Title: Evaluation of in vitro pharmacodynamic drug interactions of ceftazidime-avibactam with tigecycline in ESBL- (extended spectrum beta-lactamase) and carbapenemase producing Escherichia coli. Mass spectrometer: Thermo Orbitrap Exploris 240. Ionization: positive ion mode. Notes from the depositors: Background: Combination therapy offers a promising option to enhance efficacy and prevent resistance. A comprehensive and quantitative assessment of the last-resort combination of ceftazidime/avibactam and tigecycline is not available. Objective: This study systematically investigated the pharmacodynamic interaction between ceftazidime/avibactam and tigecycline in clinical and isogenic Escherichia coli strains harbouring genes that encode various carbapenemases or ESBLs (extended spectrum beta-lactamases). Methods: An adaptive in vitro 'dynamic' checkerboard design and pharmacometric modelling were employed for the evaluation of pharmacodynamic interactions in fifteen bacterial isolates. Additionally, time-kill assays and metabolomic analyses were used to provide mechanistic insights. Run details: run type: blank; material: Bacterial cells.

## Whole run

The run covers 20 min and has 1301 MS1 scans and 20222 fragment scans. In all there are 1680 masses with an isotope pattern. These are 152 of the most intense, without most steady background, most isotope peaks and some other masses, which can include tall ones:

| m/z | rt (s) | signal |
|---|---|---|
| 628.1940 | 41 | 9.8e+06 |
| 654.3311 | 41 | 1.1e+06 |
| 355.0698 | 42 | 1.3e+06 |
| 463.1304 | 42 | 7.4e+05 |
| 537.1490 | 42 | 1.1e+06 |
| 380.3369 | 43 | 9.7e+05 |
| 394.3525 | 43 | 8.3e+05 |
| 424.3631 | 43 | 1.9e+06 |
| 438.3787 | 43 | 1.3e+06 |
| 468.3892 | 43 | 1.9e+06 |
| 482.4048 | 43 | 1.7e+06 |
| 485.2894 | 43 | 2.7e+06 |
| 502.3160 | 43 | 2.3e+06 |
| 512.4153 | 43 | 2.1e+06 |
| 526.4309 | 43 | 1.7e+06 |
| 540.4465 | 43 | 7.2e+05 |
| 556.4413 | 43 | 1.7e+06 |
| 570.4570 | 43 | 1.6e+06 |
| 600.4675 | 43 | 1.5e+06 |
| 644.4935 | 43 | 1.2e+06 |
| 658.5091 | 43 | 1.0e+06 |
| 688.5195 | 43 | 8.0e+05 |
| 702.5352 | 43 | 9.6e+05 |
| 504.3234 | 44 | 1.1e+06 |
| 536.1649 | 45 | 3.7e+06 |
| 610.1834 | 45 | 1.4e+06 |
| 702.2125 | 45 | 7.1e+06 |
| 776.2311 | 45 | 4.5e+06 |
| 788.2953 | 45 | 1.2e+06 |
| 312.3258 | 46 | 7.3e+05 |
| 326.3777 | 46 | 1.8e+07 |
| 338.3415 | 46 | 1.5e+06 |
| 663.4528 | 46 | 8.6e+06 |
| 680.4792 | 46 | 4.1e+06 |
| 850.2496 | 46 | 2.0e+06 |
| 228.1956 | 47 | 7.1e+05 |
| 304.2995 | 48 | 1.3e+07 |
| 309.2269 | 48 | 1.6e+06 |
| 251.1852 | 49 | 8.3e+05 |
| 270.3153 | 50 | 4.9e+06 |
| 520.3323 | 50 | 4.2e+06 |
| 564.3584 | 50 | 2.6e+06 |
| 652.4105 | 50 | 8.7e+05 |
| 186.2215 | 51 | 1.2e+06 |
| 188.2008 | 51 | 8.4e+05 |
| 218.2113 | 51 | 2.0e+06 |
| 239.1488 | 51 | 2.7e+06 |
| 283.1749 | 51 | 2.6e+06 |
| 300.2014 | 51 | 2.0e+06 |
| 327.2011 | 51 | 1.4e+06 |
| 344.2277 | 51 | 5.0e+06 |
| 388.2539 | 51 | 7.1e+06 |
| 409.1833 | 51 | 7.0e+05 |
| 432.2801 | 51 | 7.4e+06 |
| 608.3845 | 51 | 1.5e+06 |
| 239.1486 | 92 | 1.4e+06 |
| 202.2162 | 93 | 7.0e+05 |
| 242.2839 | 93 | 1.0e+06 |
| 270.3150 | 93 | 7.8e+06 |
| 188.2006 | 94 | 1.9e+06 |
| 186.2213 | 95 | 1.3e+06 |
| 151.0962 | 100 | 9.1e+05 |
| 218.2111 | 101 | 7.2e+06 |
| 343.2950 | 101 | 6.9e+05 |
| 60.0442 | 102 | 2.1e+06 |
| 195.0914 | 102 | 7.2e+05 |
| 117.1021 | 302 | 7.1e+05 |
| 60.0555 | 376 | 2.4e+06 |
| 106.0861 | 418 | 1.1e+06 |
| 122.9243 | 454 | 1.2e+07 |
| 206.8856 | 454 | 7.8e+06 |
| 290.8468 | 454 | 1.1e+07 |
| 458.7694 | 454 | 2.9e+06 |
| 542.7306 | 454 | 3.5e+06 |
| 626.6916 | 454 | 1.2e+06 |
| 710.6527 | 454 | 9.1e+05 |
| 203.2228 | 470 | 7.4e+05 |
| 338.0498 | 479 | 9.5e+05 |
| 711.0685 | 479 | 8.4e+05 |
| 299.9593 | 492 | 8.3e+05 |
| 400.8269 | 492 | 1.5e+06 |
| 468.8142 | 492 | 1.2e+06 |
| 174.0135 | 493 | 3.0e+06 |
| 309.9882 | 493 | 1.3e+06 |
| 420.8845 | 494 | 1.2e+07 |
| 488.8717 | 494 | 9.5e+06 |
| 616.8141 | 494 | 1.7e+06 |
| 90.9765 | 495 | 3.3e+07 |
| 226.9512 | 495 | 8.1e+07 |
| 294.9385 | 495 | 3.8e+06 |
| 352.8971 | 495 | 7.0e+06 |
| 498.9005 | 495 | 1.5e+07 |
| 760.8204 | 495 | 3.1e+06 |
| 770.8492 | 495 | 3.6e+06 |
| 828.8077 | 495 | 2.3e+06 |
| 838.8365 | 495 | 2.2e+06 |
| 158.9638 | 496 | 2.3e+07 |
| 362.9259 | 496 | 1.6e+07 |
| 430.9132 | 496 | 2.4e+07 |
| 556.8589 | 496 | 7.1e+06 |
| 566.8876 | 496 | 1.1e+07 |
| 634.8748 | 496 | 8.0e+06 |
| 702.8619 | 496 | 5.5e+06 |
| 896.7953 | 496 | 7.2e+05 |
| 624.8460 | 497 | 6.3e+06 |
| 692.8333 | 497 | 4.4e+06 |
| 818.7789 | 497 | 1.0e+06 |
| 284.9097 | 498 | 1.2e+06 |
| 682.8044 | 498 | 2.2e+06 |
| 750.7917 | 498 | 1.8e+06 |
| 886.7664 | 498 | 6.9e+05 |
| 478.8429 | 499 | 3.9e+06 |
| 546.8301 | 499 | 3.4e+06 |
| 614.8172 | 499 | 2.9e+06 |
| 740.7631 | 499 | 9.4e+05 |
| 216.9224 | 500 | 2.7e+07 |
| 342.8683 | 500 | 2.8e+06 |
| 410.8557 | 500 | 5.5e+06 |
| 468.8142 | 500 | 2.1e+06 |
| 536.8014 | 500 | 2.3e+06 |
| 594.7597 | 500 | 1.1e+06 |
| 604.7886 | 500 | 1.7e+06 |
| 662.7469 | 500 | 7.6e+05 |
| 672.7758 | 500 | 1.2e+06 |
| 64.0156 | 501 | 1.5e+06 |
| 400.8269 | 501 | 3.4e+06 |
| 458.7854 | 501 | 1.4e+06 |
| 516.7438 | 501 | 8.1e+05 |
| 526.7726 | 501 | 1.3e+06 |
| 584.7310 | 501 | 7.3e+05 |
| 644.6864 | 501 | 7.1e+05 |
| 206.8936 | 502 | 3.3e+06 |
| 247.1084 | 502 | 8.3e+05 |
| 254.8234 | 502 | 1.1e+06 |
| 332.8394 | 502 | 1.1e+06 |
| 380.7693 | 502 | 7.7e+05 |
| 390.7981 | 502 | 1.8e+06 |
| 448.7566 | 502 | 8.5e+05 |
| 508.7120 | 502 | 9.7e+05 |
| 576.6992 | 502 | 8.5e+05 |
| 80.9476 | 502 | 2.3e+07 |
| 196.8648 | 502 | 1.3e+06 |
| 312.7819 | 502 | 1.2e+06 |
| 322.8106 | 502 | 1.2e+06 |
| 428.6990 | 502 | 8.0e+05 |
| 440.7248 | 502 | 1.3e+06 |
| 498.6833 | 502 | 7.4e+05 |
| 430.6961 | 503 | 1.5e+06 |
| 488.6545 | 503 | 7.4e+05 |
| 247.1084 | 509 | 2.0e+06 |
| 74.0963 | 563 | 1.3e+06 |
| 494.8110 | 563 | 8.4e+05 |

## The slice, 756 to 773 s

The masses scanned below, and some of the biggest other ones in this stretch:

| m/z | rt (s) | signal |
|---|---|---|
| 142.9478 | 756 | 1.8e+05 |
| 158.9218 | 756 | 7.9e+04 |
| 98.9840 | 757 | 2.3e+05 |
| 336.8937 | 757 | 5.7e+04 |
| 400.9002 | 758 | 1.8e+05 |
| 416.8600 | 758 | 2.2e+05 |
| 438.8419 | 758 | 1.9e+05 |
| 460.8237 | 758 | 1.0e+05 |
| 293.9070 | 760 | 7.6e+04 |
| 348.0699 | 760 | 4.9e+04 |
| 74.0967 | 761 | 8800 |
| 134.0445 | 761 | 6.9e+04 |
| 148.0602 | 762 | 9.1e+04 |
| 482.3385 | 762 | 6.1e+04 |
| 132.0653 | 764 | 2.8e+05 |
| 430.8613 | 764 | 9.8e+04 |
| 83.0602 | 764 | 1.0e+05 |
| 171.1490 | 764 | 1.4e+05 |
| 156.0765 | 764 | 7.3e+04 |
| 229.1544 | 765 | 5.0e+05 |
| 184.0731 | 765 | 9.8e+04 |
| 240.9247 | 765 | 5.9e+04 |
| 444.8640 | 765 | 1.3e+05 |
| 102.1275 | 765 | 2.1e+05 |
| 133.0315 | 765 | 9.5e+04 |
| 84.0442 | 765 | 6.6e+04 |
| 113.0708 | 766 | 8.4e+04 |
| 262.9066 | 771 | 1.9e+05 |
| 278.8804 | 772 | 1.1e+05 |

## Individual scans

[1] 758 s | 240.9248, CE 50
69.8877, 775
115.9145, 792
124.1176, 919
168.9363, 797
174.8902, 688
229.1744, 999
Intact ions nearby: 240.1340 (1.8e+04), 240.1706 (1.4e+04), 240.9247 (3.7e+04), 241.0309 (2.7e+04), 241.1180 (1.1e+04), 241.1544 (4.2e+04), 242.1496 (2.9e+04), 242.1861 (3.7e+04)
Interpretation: Reads as inorganic or metal-containing ion. The spectrum may be mixed.

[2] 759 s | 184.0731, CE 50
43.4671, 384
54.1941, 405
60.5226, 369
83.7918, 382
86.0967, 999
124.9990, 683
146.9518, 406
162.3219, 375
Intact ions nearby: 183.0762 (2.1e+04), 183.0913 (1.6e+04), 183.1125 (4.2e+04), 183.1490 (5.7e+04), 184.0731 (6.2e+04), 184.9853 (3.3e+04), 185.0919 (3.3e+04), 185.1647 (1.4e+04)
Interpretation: Ion formula C5H15NO4P+; adduct and structure open. A better scan would help confirm this. Some main peaks are unassigned, so the spectrum may be mixed.

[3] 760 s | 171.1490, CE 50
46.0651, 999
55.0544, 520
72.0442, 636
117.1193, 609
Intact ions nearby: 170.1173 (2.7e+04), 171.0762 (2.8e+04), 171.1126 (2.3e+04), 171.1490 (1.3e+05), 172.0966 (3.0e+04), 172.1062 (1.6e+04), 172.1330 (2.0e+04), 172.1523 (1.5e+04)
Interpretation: Ion C9H19N2O+, likely [M+H]+ of C9H18N2O; structure open.
Peak formulas, by exact mass:
- 72.0442 C3H6NO+ loss of C6H13N
- 55.0544 C4H7+
- 46.0651 C2H8N+

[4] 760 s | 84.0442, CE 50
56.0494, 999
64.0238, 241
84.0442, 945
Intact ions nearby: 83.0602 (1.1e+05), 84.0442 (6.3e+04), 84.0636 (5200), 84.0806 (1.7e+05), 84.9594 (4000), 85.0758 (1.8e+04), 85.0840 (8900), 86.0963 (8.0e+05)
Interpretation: Ion formula C4H6NO+; adduct and structure open. A better scan would help confirm this. The spectrum may be mixed.
Peak formulas, by exact mass:
- 84.0442 precursor
- 56.0494 C3H6N+ loss of CO

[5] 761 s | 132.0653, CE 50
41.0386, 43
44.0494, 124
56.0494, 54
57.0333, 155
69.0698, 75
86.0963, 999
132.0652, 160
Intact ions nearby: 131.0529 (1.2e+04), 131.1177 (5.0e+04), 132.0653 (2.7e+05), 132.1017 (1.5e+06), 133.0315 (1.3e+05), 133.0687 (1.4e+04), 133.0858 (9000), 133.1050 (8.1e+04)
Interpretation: Ion formula C5H10NO3+; adduct and structure open. Some main peaks are unassigned, so the spectrum may be mixed. The spectrum may be mixed.

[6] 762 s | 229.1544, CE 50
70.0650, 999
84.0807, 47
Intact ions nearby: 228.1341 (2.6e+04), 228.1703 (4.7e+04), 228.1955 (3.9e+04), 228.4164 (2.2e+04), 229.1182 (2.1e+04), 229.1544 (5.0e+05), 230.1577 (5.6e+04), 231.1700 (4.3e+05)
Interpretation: Ion C11H21N2O3+, likely [M+H]+ of C11H20N2O3; structure open.
Peak formulas, by exact mass:
- 84.0807 C5H10N+
- 70.0650 C4H8N+

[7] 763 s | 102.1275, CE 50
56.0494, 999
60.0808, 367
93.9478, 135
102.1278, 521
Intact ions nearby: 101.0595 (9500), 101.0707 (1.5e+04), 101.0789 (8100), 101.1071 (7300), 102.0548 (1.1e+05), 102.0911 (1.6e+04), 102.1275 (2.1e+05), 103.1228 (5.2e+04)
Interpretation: Ion C6H16N+, likely [M+H]+ of C6H15N; structure open.

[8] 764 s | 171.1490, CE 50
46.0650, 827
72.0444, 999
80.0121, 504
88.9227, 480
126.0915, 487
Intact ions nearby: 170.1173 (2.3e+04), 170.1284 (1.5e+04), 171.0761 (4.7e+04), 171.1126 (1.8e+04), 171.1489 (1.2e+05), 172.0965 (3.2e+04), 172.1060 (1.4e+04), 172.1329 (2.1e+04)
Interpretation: Ion C9H19N2O+, likely [M+H]+ of C9H18N2O; structure open.
Peak formulas, by exact mass:
- 126.0915 C7H12NO+ loss of C2H7N
- 72.0444 C3H6NO+ loss of C6H13N
- 46.0650 C2H8N+

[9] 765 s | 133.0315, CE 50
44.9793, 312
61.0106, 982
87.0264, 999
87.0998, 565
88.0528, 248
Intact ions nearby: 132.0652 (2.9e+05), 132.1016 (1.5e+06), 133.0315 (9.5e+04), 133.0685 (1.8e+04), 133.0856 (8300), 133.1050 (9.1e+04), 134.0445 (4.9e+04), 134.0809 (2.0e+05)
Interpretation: Tentative composition C5H9O2S+. The spectrum may be mixed.
Peak formulas, by exact mass:
- 87.0264 C4H7S+ loss of CH2O2
- 61.0106 C2H5S+ loss of C3H4O2
- 44.9793 CHS+ loss of C4H8O2

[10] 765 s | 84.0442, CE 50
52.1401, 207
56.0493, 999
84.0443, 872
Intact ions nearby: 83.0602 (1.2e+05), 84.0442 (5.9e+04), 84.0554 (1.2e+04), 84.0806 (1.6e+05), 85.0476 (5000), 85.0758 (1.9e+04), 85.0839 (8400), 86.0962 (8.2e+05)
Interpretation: Ion C4H6NO+, likely [M+H]+ of C4H5NO; structure open. A better scan would help confirm this. The spectrum may be mixed.
Peak formulas, by exact mass:
- 84.0443 precursor
- 56.0493 C3H6N+ loss of CO

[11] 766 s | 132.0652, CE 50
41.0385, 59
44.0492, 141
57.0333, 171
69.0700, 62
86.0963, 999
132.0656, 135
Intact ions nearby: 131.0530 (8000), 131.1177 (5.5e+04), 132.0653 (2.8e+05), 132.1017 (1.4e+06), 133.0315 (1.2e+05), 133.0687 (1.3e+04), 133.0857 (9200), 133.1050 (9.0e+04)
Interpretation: Ion formula C5H10NO3+; adduct and structure open. Some main peaks are unassigned, so the spectrum may be mixed. The spectrum may be mixed.

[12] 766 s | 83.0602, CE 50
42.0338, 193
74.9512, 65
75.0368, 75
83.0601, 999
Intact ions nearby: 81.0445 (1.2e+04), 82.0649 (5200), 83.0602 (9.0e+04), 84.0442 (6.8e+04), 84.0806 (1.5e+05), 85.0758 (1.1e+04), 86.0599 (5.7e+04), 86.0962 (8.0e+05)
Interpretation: Tentative composition C4H7N2+.
Peak formulas, by exact mass:
- 83.0601 precursor
- 42.0338 C2H4N+ loss of C2H3N

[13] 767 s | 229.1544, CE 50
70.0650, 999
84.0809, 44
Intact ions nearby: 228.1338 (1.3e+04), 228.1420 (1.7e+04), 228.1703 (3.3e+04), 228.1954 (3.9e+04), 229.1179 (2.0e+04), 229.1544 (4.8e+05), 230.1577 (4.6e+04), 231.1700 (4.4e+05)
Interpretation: Ion C11H21N2O3+, likely [M+H]+ of C11H20N2O3; structure open.
Peak formulas, by exact mass:
- 84.0809 C5H10N+
- 70.0650 C4H8N+

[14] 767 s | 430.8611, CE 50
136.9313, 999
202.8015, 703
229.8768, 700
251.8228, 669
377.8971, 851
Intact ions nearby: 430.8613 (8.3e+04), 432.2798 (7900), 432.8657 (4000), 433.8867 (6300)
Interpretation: Reads as inorganic or metal-containing ion.

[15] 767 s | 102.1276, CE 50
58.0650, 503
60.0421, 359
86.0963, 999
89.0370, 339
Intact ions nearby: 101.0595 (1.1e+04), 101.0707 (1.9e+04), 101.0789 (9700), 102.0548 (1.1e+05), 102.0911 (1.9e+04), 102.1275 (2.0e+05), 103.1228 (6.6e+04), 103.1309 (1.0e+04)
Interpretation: Ion C6H16N+, likely [M+H]+ of C6H15N; structure open. Class: Organonitrogen compounds.
Peak formulas, by exact mass:
- 86.0963 C5H12N+ loss of CH4
- 58.0650 C3H8N+ loss of C3H8
Ranked candidates for C6H15N [M+H]+:
- 1,3-Dimethylbutylamine, CC(C)CC(C)N 0.25
- Triethylamine, CCN(CC)CC 0.14
- N,N-dimethylbutylamine, CCCCN(C)C 0.10
- none of these 0.51

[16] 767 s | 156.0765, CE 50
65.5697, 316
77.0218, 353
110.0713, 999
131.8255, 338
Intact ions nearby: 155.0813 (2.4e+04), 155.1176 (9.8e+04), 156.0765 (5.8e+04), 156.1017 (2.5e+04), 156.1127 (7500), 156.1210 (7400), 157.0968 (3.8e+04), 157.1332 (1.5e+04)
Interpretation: Ion C6H10N3O2+, likely [M+H]+ of C6H9N3O2; structure open. The spectrum may be mixed.
Peak formulas, by exact mass:
- 110.0713 C5H8N3+ loss of CH2O2
Ranked candidates for C6H9N3O2 [M+H]+:
- histidine, NC(Cc1c[nH]cn1)C(=O)O 0.26
- 3-(1-Pyrazolyl)-alanine, NC(Cn1cccn1)C(=O)O 0.04
- Cc1ncc(N)n1CC(=O)O (in silico) 0.03
- none of these 0.67

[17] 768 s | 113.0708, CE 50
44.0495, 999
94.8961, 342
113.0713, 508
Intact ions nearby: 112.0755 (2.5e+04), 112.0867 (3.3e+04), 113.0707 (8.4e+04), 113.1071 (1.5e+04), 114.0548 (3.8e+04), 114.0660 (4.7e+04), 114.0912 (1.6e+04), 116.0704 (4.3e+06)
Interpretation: Ion formula C5H9N2O+; adduct and structure open. A better scan would help confirm this.
Peak formulas, by exact mass:
- 113.0713 precursor
- 44.0495 C2H6N+ loss of C3H3NO

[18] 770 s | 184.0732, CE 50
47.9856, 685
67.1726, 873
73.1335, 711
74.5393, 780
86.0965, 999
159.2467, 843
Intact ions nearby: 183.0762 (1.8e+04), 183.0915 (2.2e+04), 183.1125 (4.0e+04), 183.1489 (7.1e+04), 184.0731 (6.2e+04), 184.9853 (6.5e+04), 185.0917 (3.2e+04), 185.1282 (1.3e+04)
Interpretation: Ion formula C5H15NO4P+; adduct and structure open. A better scan would help confirm this. Some main peaks are unassigned, so the spectrum may be mixed.

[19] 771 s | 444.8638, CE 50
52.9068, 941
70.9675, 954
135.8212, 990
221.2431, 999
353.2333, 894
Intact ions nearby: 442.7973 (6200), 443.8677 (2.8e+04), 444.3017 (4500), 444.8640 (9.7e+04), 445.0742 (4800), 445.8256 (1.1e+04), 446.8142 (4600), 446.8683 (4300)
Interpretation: Reads as inorganic or metal-containing ion.

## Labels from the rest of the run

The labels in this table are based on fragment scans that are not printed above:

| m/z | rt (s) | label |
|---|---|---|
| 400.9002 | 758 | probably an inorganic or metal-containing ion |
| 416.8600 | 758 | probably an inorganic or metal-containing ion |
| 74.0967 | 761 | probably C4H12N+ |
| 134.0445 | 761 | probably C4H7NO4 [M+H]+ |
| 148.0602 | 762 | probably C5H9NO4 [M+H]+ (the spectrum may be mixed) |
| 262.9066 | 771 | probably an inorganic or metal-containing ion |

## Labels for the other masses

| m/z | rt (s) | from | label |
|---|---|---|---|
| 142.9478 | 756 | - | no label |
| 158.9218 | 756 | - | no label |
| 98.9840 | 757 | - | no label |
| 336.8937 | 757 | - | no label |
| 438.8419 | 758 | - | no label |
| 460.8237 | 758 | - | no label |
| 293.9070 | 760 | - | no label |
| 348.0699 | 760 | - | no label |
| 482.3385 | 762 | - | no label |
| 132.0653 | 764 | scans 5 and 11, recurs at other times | probably C5H10NO3+ (the spectrum may be mixed) (perhaps background, or a peak's tail) |
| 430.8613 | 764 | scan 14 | probably an inorganic or metal-containing ion |
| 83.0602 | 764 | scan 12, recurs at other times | tentatively C4H7N2+ (perhaps background, or a peak's tail) |
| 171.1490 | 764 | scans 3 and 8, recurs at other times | probably C9H18N2O [M+H]+ (perhaps background, or a peak's tail) |
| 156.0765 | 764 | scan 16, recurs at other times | probably C6H9N3O2 [M+H]+ (the spectrum may be mixed) (perhaps background, or a peak's tail) |
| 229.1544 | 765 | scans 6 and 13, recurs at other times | probably C11H20N2O3 [M+H]+ (perhaps background, or a peak's tail) |
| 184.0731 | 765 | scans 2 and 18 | probably C5H15NO4P+ (the spectrum may be mixed) |
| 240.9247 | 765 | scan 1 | probably an inorganic or metal-containing ion |
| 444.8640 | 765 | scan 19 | probably an inorganic or metal-containing ion |
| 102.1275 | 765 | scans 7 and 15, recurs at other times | probably C6H15N [M+H]+ (perhaps background, or a peak's tail) |
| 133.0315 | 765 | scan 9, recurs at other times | tentatively C5H9O2S+ (the spectrum may be mixed) (perhaps background, or a peak's tail) |
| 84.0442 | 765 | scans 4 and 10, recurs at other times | probably C4H5NO [M+H]+ (the spectrum may be mixed) (perhaps background, or a peak's tail) |
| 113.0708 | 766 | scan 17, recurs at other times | probably C5H9N2O+ (perhaps background, or a peak's tail) |
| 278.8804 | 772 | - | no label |